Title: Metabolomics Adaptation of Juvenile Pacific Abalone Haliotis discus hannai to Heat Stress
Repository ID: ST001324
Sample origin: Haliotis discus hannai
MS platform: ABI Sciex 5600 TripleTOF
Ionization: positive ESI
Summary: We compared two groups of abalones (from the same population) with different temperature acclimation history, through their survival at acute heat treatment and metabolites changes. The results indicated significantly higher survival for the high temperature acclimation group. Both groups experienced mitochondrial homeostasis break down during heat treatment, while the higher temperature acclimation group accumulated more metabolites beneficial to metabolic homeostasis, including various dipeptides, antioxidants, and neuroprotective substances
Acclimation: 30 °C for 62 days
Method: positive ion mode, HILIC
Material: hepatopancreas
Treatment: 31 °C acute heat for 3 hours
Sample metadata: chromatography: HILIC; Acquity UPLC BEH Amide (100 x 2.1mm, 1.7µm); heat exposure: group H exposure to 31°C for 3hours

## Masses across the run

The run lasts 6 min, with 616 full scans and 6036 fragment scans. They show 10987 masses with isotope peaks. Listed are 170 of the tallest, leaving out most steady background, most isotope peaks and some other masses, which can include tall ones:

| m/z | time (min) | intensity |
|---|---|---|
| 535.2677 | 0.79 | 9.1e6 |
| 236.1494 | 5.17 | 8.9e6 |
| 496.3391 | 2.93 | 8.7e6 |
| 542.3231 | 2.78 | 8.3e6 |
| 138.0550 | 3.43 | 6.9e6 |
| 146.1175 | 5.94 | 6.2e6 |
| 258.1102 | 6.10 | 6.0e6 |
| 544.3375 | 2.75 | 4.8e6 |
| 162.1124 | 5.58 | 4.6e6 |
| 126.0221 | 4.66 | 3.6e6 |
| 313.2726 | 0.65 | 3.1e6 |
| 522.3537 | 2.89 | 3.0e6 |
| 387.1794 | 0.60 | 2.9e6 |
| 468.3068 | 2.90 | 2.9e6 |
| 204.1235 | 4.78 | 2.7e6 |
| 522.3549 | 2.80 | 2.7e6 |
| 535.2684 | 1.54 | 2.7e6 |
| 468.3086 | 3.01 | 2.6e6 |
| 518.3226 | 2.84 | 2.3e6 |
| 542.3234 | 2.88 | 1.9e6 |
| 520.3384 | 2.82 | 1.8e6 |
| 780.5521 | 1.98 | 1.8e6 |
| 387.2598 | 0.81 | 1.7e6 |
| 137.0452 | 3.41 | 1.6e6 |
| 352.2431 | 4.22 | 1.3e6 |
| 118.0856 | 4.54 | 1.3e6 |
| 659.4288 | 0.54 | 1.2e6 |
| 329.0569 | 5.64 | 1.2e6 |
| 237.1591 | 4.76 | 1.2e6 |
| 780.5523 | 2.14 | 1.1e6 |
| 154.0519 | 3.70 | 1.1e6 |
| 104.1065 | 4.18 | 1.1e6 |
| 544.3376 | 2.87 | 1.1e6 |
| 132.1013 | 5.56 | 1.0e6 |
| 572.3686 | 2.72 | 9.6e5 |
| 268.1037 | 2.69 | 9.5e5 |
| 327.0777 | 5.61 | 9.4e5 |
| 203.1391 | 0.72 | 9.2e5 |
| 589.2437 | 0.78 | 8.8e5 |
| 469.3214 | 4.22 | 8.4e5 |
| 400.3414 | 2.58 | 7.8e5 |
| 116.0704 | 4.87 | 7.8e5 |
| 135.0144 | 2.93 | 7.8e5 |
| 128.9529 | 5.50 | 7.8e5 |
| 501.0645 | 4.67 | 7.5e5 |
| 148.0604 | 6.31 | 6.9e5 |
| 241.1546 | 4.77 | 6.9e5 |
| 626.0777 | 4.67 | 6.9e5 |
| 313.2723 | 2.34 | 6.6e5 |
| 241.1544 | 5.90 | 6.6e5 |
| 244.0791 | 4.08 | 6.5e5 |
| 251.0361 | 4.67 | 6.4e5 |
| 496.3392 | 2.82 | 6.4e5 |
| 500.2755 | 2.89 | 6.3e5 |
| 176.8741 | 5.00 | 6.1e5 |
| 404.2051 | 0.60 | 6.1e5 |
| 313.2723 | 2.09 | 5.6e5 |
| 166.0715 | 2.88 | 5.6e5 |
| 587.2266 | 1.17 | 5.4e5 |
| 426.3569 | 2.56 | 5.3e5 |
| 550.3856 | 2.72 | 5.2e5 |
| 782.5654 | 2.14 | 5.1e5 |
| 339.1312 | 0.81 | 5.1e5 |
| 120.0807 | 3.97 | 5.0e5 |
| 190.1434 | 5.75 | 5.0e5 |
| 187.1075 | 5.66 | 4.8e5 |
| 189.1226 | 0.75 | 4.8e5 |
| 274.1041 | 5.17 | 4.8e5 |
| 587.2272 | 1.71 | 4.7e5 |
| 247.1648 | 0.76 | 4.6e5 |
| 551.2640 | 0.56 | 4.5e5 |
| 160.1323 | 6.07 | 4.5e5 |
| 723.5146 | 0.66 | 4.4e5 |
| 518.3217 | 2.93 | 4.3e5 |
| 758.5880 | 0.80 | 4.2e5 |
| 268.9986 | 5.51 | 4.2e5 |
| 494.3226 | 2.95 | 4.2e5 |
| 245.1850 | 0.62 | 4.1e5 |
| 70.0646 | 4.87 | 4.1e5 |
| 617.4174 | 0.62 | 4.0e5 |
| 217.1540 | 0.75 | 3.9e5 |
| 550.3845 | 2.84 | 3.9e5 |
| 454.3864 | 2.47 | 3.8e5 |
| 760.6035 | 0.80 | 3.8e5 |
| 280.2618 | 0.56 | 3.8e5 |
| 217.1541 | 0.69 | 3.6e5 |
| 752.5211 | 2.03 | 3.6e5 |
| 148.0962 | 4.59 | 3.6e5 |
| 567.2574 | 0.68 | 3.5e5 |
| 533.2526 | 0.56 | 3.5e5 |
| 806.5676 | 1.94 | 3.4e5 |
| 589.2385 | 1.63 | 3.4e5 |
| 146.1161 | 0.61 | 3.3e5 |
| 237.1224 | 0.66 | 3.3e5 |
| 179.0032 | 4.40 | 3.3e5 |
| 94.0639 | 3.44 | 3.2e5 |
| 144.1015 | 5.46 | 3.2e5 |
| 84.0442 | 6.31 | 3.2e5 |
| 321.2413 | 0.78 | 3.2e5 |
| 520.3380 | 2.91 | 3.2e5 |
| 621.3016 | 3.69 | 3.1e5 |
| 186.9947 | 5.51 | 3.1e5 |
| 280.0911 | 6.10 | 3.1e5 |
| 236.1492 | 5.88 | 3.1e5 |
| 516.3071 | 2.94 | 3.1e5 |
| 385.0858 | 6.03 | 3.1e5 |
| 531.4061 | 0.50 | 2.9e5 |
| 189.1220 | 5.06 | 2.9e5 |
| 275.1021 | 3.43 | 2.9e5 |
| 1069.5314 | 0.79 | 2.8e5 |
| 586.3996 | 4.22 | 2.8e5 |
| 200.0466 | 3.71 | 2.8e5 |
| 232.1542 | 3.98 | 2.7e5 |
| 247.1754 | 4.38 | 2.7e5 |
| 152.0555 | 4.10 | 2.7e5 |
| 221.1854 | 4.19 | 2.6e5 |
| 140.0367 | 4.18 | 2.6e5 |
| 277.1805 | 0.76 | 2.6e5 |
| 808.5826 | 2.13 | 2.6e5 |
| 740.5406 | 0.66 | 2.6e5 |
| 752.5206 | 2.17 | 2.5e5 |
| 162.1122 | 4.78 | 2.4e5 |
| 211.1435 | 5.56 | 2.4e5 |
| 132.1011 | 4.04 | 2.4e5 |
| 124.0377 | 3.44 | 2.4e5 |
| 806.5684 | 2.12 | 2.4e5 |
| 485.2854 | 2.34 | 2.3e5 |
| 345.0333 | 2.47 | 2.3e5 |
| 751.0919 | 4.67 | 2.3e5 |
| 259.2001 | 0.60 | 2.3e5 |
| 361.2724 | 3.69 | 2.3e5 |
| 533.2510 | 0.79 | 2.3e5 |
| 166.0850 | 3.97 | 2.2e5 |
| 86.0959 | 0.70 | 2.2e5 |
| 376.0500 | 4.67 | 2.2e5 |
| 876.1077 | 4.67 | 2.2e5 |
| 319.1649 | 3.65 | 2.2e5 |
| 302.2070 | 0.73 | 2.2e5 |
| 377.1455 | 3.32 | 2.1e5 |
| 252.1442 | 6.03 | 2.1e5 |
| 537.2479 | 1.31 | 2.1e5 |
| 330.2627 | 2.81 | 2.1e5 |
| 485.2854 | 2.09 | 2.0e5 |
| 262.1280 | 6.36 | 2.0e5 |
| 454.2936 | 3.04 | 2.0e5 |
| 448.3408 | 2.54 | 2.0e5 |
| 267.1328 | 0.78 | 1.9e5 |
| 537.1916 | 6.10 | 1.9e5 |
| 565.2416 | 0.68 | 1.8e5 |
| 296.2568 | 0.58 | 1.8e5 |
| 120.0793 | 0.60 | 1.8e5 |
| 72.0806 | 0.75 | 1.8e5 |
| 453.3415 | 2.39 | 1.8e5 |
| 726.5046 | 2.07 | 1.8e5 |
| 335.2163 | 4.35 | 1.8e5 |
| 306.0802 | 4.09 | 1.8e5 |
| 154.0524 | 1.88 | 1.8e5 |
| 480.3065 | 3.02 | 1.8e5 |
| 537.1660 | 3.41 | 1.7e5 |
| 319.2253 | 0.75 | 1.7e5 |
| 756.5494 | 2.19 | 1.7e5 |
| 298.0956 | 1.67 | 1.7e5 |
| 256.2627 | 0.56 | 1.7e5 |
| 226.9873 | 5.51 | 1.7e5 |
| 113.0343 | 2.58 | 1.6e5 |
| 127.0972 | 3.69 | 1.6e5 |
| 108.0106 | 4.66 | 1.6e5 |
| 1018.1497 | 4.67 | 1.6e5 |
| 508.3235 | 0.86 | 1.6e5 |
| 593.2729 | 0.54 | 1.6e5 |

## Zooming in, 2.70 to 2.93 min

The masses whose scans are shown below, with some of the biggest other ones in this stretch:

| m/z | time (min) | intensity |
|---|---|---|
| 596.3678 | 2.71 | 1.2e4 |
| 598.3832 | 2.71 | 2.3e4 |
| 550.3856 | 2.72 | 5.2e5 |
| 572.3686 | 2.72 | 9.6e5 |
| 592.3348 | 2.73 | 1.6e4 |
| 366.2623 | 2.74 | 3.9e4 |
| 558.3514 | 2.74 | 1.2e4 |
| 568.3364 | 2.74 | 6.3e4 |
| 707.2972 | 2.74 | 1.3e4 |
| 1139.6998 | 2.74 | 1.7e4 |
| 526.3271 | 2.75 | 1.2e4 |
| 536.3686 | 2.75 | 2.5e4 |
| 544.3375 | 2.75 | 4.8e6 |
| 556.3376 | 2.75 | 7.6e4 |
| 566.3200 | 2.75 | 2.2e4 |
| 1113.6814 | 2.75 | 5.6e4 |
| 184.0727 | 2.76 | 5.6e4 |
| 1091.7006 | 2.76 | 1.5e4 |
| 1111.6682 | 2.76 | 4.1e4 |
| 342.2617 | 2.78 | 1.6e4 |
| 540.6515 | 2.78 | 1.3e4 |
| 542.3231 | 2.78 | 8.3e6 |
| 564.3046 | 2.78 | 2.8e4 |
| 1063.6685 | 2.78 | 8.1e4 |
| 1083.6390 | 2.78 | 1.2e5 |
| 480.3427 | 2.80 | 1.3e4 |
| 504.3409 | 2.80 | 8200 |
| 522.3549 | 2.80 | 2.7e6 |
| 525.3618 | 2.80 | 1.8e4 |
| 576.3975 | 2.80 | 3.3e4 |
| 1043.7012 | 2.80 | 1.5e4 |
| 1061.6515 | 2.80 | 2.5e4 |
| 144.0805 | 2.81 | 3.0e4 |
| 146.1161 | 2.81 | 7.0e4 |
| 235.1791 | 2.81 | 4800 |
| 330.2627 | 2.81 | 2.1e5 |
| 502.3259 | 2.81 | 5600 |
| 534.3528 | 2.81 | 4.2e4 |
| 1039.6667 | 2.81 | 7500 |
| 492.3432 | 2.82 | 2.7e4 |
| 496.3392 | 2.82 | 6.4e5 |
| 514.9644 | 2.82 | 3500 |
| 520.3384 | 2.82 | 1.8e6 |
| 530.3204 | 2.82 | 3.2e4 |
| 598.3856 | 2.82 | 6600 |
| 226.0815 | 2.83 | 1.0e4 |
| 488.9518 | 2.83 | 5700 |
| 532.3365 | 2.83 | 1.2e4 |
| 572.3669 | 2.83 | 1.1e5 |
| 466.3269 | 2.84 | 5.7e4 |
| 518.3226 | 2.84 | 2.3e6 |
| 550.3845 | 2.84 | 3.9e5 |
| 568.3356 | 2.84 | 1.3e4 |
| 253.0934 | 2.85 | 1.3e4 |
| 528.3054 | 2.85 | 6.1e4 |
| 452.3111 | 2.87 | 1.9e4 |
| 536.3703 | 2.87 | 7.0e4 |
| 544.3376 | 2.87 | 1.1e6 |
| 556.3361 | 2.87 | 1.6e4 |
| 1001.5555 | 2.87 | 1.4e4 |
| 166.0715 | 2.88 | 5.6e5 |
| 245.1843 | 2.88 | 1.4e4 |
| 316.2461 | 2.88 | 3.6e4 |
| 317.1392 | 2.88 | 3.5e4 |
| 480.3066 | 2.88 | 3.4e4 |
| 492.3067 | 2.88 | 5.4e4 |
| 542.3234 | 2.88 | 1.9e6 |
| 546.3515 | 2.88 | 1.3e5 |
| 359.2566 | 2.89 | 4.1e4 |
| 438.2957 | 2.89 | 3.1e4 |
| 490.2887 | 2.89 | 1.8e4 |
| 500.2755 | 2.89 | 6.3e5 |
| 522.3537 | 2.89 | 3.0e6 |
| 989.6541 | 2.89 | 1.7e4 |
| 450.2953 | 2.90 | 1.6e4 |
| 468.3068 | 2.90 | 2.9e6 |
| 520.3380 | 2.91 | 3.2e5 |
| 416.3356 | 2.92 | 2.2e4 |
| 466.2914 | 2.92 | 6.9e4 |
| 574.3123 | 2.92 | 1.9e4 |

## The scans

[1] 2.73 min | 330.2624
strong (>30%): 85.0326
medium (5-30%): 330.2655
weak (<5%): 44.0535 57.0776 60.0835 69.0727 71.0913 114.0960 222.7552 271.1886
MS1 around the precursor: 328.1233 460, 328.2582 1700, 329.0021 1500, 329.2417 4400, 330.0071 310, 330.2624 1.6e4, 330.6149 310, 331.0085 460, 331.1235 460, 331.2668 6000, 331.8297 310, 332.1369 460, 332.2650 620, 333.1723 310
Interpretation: Best ion formula, uncertain: C18H36NO4+. This spectrum alone may not be enough to confirm it. Some main peaks are unassigned, so the spectrum may be mixed.

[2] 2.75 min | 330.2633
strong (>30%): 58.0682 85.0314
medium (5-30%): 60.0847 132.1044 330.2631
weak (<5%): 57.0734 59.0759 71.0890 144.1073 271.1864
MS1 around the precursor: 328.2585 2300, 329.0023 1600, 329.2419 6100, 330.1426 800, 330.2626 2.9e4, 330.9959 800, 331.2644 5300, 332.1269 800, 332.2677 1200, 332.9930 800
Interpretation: Best ion formula, uncertain: C18H36NO4+. This spectrum alone may not be enough to confirm it. Some main peaks are unassigned, so the spectrum may be mixed.

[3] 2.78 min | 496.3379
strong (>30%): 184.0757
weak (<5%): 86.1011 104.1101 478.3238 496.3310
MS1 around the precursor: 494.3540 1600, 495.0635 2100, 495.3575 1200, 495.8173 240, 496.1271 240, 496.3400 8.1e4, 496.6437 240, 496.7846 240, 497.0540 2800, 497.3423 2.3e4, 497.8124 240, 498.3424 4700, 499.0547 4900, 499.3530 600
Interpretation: Composition C24H51NO7P+; not identified further. Class: Glycerophospholipids.

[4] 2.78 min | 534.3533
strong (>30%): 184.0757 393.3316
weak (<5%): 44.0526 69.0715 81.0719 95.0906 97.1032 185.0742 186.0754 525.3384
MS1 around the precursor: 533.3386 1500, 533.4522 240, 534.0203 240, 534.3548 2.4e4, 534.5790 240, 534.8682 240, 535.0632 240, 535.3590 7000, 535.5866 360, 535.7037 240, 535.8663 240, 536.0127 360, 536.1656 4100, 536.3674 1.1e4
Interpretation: Composition C27H53NO7P+; not identified further. Class: Glycerophospholipids.

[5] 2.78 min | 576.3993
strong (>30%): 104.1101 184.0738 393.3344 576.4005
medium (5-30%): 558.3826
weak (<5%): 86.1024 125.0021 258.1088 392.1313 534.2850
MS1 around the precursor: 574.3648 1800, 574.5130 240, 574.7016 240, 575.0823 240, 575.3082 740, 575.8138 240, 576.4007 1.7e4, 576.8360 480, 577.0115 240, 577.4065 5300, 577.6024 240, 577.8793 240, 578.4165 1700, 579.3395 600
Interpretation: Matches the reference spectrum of LPC 22:2: C30H58NO7P, ion [M+H]+. Belongs to lysophosphatidylcholine.
Fragment ions: 576.4005 = precursor; 184.0738 = C5H15NO4P+; 125.0021 = C2H6O4P+

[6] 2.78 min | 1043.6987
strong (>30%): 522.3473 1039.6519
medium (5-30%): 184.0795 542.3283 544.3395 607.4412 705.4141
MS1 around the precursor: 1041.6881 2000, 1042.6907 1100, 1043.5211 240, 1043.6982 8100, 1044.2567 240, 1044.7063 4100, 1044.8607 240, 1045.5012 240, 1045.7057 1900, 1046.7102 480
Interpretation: Composition C52H105N2O14P2+; not identified further. Another ion of the same compound would help confirm this.

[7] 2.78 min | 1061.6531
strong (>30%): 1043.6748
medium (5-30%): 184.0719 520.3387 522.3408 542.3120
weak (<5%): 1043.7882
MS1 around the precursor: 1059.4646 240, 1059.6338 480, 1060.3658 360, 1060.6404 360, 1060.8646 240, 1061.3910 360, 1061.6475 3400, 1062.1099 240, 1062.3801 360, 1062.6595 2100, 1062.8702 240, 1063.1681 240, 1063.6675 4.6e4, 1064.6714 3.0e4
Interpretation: Composition C52H100N2NaO14P2+; not identified further. Another ion of the same compound would help confirm this.

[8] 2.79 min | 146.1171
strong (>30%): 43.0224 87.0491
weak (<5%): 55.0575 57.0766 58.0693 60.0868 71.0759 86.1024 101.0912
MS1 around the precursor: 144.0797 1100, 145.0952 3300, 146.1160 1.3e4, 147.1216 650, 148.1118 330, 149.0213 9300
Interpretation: Composition C7H16NO2+; not identified further. Some main peaks are unassigned, so the spectrum may be mixed.

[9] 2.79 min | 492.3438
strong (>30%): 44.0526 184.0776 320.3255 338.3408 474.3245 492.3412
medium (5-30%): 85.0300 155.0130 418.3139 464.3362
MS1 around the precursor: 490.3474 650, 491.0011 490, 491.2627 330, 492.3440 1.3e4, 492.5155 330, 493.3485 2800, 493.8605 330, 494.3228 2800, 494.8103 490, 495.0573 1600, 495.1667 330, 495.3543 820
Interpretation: Low-mass fragments fit 85.0300 C4H5O2+. No formula scored well. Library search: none.

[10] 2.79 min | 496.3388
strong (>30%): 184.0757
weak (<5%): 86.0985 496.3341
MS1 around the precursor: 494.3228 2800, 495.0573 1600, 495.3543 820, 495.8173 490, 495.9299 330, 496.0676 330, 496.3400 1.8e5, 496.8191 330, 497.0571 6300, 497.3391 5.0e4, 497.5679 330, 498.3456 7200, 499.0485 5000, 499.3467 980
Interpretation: Composition C24H51NO7P+; not identified further.

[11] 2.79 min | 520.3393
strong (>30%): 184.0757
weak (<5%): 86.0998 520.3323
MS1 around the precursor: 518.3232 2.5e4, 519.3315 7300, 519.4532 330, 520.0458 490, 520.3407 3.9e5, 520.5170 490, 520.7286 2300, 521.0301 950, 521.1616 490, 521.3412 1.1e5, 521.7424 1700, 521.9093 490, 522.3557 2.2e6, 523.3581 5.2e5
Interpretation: Probably LPC 18:2, C26H50NO7P, as [M+H]+.

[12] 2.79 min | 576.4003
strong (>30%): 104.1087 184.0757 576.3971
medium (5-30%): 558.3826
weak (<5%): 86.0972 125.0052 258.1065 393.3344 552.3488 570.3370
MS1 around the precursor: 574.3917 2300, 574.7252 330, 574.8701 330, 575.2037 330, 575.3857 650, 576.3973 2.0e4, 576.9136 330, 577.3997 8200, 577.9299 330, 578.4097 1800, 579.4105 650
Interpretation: lysophosphatidylcholine; LPC 22:2; C30H58NO7P; [M+H]+.
Fragment ions: 104.1087 = C5H14NO+

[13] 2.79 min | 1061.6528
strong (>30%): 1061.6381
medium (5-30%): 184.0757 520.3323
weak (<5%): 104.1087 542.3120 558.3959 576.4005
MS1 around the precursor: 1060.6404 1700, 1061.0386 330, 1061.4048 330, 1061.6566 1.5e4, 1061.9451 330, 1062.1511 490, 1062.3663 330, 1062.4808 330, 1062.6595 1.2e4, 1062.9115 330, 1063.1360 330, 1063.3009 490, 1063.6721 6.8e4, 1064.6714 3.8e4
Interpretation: Appears at about the same time as scan 11, and together they fit one molecule, C26H50NO7P, as [M+H]+ there and [2M+Na]+ here. So this ion is probably C52H100N2NaO14P2+.

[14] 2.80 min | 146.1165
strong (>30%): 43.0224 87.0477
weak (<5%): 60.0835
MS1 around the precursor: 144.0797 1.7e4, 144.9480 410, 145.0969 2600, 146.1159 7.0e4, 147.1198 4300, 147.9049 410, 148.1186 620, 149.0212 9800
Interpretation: Composition C7H16NO2+; not identified further. Some main peaks are unassigned, so the spectrum may be mixed.

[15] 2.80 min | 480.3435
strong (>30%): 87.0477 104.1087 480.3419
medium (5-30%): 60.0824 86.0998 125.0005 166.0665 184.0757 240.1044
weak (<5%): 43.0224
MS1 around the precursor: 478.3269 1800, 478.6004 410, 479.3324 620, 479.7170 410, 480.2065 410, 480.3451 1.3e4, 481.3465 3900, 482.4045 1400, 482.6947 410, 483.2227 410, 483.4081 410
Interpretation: Low-mass fragments fit 104.1087 C5H14NO+, 60.0824 C3H10N+. Possible markers: 104.1087 (choline). No formula scored well. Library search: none.

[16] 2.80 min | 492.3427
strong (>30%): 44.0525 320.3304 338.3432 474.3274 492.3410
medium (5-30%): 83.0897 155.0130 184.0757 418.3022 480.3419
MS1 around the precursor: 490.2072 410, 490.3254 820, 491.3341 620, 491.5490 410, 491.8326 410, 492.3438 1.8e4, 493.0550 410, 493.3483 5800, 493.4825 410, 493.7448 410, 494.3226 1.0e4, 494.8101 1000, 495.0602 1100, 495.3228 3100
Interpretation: No formula scored well. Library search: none.

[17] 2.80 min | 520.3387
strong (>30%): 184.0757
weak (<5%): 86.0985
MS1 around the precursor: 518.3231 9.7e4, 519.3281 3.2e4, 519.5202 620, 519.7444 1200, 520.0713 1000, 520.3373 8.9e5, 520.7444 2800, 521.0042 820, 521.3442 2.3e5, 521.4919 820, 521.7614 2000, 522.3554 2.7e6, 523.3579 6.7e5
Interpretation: Probably LPC 18:2, C26H50NO7P, as [M+H]+.

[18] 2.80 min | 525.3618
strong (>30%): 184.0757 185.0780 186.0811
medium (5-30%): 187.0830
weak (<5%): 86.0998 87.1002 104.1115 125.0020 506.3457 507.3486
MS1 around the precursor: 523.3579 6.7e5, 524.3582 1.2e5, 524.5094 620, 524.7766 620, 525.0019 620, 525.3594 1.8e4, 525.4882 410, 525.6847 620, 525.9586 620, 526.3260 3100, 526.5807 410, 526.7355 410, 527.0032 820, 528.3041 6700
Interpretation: Formula candidates: C27H49N4O6+ 0.16. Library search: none.

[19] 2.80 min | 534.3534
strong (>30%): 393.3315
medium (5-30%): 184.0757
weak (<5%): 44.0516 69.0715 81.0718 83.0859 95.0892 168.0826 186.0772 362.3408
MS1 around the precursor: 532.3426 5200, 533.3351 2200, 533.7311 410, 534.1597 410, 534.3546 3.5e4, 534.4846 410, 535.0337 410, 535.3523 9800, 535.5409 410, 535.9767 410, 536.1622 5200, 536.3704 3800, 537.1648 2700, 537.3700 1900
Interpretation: Composition C27H53NO7P+; not identified further.

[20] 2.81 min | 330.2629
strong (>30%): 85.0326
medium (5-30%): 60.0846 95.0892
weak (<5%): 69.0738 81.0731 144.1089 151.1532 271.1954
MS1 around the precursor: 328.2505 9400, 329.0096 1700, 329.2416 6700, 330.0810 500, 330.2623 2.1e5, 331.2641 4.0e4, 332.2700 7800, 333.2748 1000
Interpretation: Best ion formula, uncertain: C18H36NO4+. This spectrum alone may not be enough to confirm it. Some main peaks are unassigned, so the spectrum may be mixed.

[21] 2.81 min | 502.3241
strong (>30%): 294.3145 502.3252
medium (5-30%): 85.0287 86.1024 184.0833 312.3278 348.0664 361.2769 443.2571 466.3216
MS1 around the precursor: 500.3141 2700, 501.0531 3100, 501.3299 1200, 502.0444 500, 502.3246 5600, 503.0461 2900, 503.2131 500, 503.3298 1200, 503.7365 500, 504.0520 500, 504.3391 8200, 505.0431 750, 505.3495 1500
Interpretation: Precursor loses C3H9N to 443.2571. No formula scored well. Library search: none.

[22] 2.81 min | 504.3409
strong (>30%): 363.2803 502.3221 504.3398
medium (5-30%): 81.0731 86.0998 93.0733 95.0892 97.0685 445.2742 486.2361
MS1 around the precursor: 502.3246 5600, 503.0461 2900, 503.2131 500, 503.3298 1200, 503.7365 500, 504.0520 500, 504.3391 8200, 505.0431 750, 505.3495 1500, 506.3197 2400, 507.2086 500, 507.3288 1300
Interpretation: Precursor loses C3H9N to 445.2742. No formula scored well. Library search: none.

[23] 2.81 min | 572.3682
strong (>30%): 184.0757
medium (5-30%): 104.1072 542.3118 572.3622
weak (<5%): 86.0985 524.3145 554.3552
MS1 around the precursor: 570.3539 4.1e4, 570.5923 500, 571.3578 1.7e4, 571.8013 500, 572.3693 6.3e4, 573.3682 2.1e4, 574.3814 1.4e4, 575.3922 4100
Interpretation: Best ion formula, uncertain: C28H56NNaO7P+. Another ion of the same compound would help confirm this.
Fragment ions: 104.1072 = C5H14NO+

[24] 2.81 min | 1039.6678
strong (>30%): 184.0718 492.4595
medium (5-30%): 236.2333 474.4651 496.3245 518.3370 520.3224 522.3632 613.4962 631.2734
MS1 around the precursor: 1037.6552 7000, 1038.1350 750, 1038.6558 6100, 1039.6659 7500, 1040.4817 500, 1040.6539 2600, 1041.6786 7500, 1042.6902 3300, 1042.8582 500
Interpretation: Comes out with scan 11, and together they fit one molecule, C26H50NO7P, as [M+H]+ there and [2M+H]+ here. Probably LPC 18:2, C26H50NO7P, as [2M+H]+. Another ion of the same compound would help confirm this.
Fragment ions: 631.2734 = C26H49O13P2+

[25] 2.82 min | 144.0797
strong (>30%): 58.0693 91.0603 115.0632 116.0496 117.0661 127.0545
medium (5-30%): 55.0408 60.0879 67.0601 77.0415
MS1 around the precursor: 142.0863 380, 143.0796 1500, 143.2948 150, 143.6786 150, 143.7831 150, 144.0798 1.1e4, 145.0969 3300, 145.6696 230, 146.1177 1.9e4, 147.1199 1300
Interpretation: Precursor loses NH3 to 127.0545, C2H4 to 116.0496. No formula scored well. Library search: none.

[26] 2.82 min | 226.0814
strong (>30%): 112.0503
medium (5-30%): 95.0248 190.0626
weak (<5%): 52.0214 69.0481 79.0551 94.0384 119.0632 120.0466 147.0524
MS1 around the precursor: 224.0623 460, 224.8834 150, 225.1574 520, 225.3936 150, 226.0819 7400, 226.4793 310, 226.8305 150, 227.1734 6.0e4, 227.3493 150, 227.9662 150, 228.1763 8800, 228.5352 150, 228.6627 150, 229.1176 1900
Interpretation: Best ion formula, uncertain: C9H12N3O4+. This spectrum alone may not be enough to confirm it.
Fragment ions: 190.0626 = C9H8N3O2+; 112.0503 = C4H6N3O+; 95.0248 = C4H3N2O+

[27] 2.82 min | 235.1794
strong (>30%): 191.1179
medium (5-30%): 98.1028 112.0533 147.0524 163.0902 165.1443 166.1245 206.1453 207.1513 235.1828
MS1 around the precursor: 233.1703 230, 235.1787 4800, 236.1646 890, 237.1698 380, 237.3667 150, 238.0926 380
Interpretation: Precursor loses C2H4 to 207.1513. Formula candidates: C14H23N2O+ 0.23. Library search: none.

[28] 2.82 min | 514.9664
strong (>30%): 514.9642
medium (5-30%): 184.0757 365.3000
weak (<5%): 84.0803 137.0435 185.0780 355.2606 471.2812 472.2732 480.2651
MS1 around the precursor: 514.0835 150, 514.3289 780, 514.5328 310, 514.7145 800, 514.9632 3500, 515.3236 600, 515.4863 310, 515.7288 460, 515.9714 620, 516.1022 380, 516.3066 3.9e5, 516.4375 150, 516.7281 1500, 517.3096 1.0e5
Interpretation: Low-mass fragments fit 84.0803 C5H10N+. Possible markers: 84.0803 (lysine or pipecolate immonium). No formula scored well. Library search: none.

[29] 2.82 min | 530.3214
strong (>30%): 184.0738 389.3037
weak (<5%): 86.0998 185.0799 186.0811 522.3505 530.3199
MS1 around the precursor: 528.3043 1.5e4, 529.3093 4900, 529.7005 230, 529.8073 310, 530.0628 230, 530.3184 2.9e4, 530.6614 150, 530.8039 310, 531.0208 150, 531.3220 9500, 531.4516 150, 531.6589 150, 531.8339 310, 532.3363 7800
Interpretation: Composition C27H49NO7P+; not identified further. Class: Glycerophospholipids. A better scan would help confirm this.
Fragment ions: 184.0738 = C5H15NO4P+

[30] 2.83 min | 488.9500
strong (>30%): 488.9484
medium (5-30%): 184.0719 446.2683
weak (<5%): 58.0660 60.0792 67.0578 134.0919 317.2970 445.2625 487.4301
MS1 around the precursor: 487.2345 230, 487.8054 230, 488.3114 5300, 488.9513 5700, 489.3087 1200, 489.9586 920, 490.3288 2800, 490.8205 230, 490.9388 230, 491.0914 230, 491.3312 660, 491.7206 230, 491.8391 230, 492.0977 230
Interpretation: Low-mass fragments fit 58.0660 C3H8N+. No formula scored well. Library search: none.

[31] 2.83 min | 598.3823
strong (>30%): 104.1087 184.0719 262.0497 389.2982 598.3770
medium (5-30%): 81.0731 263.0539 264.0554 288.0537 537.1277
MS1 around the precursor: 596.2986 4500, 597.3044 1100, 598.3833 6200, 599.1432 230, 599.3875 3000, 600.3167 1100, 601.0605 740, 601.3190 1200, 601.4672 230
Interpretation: Tentatively the lipid LPC 22:2 (C30H58NO7P, [M+Na]+). Another ion of the same compound would help confirm this.
Fragment ions: 104.1087 = C5H14NO+

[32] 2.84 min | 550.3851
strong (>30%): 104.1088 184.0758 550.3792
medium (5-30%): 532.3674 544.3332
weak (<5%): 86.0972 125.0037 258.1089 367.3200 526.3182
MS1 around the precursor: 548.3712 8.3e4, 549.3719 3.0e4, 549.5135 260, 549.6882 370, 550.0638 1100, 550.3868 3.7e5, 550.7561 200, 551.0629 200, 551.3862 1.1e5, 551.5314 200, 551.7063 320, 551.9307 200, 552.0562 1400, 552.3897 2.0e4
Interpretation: lysophosphatidylcholine; LPC 20:1; C28H56NO7P; [M+H]+.
Fragment ions: 104.1088 = C5H14NO+

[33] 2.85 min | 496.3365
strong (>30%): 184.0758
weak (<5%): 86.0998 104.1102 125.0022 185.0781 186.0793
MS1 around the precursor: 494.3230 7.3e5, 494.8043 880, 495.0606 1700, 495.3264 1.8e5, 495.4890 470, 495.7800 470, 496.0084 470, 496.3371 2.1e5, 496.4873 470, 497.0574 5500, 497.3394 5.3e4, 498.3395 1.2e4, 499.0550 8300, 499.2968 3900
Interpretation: Composition C24H51NO7P+; not identified further.

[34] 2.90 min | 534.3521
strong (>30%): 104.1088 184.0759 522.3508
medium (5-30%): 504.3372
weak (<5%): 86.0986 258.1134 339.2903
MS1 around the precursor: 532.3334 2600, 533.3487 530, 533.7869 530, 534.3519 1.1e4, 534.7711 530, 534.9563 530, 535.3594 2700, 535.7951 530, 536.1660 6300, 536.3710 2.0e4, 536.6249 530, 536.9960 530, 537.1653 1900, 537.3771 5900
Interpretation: LPC 19:2, C27H52NO7P, [M+H]+; lysophosphatidylcholine by its class-specific fragments.
Fragment ions: 104.1088 = C5H14NO+

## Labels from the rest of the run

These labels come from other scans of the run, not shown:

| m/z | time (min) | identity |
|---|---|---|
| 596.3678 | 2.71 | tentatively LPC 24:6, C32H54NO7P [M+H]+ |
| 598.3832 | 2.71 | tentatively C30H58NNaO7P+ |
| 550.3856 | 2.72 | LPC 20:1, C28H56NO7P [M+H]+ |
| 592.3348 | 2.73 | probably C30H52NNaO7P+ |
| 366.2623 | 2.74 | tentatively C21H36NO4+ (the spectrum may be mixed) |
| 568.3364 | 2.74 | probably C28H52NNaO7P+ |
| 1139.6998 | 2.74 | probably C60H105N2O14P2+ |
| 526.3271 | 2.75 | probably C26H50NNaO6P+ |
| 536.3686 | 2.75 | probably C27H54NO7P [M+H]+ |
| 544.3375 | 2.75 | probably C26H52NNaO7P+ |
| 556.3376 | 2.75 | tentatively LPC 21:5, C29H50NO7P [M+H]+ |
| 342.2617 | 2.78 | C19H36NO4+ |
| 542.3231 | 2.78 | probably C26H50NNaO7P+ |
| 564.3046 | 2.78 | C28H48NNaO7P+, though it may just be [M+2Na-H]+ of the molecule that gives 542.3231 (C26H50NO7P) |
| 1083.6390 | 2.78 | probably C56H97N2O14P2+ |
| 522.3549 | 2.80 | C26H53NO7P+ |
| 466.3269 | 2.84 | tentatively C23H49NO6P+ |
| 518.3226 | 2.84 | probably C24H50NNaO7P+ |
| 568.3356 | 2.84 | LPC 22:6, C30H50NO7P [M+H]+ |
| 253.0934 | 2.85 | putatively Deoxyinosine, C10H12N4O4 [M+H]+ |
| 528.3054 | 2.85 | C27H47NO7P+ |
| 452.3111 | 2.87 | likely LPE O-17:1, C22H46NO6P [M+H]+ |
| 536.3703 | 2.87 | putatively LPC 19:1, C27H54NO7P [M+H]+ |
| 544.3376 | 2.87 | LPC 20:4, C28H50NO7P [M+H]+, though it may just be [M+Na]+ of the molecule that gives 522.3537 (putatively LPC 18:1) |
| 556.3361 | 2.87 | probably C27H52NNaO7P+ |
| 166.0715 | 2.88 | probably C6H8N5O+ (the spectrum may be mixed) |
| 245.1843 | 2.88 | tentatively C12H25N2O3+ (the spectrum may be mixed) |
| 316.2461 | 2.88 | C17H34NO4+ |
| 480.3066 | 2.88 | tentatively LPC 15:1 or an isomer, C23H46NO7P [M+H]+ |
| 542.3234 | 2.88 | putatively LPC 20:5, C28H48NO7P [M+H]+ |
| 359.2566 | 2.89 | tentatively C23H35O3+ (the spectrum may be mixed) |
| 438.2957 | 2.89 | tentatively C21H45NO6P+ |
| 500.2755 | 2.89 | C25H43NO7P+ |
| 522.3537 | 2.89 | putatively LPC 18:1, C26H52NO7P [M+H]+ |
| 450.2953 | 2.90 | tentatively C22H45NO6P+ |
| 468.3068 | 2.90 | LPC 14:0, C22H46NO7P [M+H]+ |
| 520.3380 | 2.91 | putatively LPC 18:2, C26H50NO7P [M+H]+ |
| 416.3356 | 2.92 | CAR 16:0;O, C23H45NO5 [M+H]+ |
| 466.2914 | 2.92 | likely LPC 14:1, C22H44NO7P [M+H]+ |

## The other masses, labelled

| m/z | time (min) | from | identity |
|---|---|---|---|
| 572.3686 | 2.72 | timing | probably [M+Na]+ of the molecule that gives 550.3856 (LPC 20:1) |
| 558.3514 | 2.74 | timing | probably [M+Na]+ of the molecule that gives 536.3686 (C27H54NO7P) |
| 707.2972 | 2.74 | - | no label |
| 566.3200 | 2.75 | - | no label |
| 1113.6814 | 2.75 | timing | probably [2M+Na]+ of the molecule that gives 568.3364 (C28H52NO7P) |
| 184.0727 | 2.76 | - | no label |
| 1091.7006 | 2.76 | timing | probably [2M+H]+ of the molecule that gives 568.3364 (C28H52NO7P) |
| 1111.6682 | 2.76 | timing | probably [2M+H]+ of the molecule that gives 556.3376 (tentatively LPC 21:5) |
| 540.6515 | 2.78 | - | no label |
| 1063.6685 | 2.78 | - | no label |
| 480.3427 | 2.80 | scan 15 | no label |
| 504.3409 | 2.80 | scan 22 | no label |
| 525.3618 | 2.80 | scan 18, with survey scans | probably an isotope peak of 522.3549 |
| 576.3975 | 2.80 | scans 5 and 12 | putatively LPC 22:2, C30H58NO7P [M+H]+ |
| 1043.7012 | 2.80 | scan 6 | probably C52H105N2O14P2+ |
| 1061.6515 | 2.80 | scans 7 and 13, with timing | probably [2M+Na]+ of the molecule that gives 520.3384 (likely LPC 18:2) |
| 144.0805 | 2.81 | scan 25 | no label |
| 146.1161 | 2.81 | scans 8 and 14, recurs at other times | probably C7H16NO2+ (the spectrum may be mixed) (perhaps background, or a peak's tail) |
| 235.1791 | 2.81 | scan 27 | no label |
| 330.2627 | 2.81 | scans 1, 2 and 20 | tentatively C18H36NO4+ (the spectrum may be mixed) |
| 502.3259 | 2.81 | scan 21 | no label |
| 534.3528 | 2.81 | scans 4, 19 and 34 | LPC 19:2, C27H52NO7P [M+H]+ |
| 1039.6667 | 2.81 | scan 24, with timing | probably [2M+H]+ of the molecule that gives 520.3384 (likely LPC 18:2) |
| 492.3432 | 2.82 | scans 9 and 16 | no label |
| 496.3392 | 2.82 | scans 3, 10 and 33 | C24H51NO7P+ |
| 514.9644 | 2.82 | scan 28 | no label |
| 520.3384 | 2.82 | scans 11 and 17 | likely LPC 18:2, C26H50NO7P [M+H]+ |
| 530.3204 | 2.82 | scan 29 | probably C27H49NO7P+ |
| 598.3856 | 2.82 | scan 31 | tentatively LPC 22:2, C30H58NO7P [M+Na]+ |
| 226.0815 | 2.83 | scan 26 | tentatively C9H12N3O4+ |
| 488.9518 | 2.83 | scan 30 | no label |
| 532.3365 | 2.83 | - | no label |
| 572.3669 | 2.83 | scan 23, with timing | probably [M+Na]+ of the molecule that gives 550.3845 (LPC 20:1) |
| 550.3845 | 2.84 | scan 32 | LPC 20:1, C28H56NO7P [M+H]+ |
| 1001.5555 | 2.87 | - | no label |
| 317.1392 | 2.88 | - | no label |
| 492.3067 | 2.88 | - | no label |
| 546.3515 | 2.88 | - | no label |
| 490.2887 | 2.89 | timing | probably [M+Na]+ of the molecule that gives 468.3068 (LPC 14:0) |
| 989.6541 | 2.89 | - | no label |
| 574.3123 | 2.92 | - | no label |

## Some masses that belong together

- At 2.72 min, 2 masses probably come from one molecule, LPC 20:1 (C28H56NO7P): 550.3856 [M+H]+ and 572.3686 [M+Na]+.
- At 2.74 min, 3 masses probably come from one molecule, C28H52NO7P: 568.3364 [M+Na]+, 1091.7006 [2M+H]+ and 1113.6814 [2M+Na]+.
- At 2.75 min, 2 masses probably come from one molecule, tentatively LPC 21:5 (C29H50NO7P): 556.3376 [M+H]+ and 1111.6682 [2M+H]+.
- At 2.75 min, 2 masses probably come from one molecule, C27H54NO7P: 536.3686 [M+H]+ and 558.3514 [M+Na]+.
- At 2.82 min, 3 masses probably come from one molecule, likely LPC 18:2 (C26H50NO7P): 520.3384 [M+H]+, 1039.6667 [2M+H]+ and 1061.6515 [2M+Na]+.
- At 2.84 min, 2 masses probably come from one molecule, LPC 20:1 (C28H56NO7P): 550.3845 [M+H]+ and 572.3669 [M+Na]+.
- At 2.90 min, 2 masses probably come from one molecule, LPC 14:0 (C22H46NO7P): 468.3068 [M+H]+ and 490.2887 [M+Na]+.